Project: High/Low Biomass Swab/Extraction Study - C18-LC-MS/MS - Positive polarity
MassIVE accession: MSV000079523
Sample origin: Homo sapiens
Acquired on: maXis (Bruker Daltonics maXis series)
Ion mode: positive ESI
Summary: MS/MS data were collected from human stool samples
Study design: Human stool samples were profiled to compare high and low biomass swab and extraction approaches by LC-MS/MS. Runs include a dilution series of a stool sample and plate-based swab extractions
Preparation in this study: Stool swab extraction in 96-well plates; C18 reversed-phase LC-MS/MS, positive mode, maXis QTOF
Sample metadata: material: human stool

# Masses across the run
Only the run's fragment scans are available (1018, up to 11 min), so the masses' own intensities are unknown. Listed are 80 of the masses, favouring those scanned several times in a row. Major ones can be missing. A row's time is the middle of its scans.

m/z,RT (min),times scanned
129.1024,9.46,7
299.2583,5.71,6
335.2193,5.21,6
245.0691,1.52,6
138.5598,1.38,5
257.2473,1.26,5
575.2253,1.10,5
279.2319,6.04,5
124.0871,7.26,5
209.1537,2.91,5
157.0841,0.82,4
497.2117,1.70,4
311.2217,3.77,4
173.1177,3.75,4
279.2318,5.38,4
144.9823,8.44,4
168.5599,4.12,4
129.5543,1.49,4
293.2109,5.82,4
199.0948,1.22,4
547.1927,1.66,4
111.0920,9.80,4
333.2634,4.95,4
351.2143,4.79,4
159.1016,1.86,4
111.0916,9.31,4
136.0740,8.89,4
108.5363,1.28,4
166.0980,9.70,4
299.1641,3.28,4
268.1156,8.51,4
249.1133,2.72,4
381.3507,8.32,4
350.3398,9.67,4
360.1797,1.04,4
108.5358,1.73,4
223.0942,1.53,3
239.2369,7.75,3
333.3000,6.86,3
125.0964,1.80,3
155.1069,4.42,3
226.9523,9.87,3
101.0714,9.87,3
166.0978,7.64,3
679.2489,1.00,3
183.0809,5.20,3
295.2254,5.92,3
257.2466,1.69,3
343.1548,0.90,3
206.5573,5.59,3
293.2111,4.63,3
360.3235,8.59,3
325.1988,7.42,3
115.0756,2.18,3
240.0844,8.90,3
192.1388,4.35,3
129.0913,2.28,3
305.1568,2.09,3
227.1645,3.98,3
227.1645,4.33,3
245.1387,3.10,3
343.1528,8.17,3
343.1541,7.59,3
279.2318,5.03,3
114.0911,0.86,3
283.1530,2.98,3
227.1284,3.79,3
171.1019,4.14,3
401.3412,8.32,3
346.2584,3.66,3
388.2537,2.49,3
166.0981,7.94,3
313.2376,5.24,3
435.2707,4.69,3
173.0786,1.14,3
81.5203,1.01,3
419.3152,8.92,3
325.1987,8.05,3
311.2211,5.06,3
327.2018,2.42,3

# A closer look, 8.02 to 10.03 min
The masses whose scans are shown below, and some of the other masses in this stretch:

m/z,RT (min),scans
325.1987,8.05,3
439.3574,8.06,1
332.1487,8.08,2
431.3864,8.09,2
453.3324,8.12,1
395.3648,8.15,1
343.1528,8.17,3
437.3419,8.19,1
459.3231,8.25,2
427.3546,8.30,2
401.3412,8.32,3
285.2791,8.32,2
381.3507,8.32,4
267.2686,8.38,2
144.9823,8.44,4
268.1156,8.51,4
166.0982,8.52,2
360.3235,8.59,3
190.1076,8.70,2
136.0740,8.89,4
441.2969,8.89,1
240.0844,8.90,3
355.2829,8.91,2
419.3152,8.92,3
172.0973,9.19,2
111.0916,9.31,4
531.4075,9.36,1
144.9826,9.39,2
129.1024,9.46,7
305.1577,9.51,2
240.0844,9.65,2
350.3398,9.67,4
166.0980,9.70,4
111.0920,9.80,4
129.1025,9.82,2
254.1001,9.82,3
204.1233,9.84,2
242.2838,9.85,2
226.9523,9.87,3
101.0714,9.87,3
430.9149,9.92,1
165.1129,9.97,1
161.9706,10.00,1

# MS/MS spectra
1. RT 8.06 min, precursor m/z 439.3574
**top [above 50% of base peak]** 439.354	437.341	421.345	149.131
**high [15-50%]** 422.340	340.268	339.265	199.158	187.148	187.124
Ion formula probably C30H47O2+. Some main peaks are unassigned, so the spectrum may be mixed.

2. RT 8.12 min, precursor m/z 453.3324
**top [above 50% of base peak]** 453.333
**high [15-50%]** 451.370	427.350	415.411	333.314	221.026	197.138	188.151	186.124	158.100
Ion formula probably C30H45O3+. This scan alone may not settle the call. Some main peaks are unassigned, so the spectrum may be mixed.

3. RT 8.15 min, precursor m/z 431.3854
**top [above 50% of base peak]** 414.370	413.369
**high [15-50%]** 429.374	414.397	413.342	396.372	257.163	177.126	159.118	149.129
By mass alone: 159.118 C12H15+.

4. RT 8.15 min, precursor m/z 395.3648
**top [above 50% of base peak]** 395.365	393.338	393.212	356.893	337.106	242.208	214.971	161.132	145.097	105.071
Ion formula probably C29H47+. This scan alone may not settle the call. Some main peaks are unassigned, so the spectrum may be mixed.

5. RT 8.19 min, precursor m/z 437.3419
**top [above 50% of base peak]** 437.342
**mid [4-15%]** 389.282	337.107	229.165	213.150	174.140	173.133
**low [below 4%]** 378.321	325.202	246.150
Ion formula probably C30H45O2+. This scan alone may not settle the call.

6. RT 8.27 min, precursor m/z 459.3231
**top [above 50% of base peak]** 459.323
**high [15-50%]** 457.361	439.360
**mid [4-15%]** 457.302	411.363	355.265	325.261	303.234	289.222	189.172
Ion formula probably C30H44NaO2+. Another ion of the same compound would help confirm this.

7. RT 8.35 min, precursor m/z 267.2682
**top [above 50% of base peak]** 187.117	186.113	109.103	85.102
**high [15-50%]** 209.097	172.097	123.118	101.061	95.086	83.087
Ion formula probably C18H35O+. Some main peaks are unassigned, so the spectrum may be mixed.

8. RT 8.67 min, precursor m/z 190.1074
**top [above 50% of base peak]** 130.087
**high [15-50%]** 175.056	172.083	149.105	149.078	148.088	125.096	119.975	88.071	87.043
Losses from the precursor: C2H4O2 to 130.087. By mass alone: 87.043 C4H7O2+.

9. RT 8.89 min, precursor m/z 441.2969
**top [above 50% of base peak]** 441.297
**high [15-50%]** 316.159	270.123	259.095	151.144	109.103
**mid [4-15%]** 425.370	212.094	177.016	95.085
Ion formula probably C26H42NaO4+. Another ion of the same compound would help confirm this.

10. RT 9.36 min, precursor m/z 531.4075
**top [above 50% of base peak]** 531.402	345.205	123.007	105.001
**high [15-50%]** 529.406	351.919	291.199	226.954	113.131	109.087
By mass alone: 113.131 C8H17+.

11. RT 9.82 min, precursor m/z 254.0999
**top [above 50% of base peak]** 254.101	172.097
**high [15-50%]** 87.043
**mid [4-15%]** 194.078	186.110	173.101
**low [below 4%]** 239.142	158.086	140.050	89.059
[M+Na]+ of C10H17NO5; best candidate, uncertain: 2-[acetyl(2-acetyloxyethyl)amino]ethyl acetate, CC(=O)OCCN(CCOC(C)=O)C(C)=O. Confidence 0.55. Class: Carboxylic acids and derivatives. This scan alone may not settle the call.
Candidates for C10H17NO5 [M+Na]+, with the chance of each: 2-[acetyl(2-acetyloxyethyl)amino]ethyl acetate, CC(=O)OCCN(CCOC(C)=O)C(C)=O 0.55 | something else 0.45
Peak formulas, by exact mass: 254.101 C10H17NNaO5+ precursor | 194.078 C8H13NNaO3+ loss of C2H4O2 | 172.097 C8H14NO3+ loss of C2H3NaO2 | 87.043 C4H7O2+ loss of C6H10NNaO3

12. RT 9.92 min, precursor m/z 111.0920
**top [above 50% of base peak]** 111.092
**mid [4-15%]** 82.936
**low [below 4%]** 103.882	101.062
Ion formula probably C6H11N2+.

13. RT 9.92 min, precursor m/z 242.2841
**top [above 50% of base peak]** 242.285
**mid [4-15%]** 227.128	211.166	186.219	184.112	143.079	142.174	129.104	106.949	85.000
Ion formula probably C16H36N+. This scan alone may not settle the call.

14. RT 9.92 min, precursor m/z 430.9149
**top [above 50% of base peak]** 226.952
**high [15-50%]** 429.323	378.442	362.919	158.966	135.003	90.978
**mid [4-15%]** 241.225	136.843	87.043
Reads as salt cluster ion. This scan alone may not settle the call. Confidence 0.78.

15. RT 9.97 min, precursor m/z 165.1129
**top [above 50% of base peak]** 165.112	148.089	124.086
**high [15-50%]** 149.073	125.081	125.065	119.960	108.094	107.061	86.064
Composition C8H13N4+; not identified further. This scan alone may not settle the call. Confidence 0.91.
Peak formulas, by exact mass: 165.112 C8H13N4+ precursor | 148.089 C8H10N3+ loss of NH3 | 125.081 C5H9N4+ loss of C3H4 | 124.086 C6H10N3+ loss of C2H3N | 107.061 C6H7N2+ loss of C2H6N2

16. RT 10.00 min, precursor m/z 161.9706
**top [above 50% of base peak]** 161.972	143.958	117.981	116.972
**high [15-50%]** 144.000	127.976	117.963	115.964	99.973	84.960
Losses from the precursor: CO2 to 117.981.

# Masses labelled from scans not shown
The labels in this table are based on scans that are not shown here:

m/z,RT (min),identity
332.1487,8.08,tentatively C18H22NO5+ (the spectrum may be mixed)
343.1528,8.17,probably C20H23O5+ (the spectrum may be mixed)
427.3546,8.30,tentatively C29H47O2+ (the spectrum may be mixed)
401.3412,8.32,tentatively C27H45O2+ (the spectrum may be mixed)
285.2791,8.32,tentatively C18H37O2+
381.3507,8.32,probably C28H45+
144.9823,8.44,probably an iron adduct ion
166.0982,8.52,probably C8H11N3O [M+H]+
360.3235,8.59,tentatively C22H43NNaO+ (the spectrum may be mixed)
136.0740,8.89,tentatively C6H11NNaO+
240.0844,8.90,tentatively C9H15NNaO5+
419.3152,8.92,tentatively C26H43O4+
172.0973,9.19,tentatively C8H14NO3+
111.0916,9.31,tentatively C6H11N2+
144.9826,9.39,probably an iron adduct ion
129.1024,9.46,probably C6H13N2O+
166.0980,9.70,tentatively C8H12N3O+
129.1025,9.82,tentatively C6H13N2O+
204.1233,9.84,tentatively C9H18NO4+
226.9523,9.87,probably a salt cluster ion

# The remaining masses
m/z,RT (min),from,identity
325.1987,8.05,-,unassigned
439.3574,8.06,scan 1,tentatively C30H47O2+ (the spectrum may be mixed)
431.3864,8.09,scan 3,unassigned
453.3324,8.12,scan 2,tentatively C30H45O3+ (the spectrum may be mixed)
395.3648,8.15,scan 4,tentatively C29H47+ (the spectrum may be mixed)
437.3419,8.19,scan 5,tentatively C30H45O2+
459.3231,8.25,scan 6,tentatively C30H44NaO2+
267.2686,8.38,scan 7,tentatively C18H35O+ (the spectrum may be mixed)
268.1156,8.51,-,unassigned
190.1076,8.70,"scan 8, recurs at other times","unassigned (perhaps background, or a peak's tail)"
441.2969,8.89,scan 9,tentatively C26H42NaO4+
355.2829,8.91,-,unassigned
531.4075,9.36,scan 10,unassigned
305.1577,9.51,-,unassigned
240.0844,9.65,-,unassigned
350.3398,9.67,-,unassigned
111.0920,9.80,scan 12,tentatively C6H11N2+
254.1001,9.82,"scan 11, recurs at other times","tentatively 2-[acetyl(2-acetyloxyethyl)amino]ethyl acetate, C10H17NO5 [M+Na]+, usually a lab contaminant (perhaps background, or a peak's tail)"
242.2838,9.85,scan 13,tentatively C16H36N+
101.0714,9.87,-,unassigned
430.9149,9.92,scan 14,probably a salt cluster ion
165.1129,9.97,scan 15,probably C8H13N4+
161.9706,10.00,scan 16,unassigned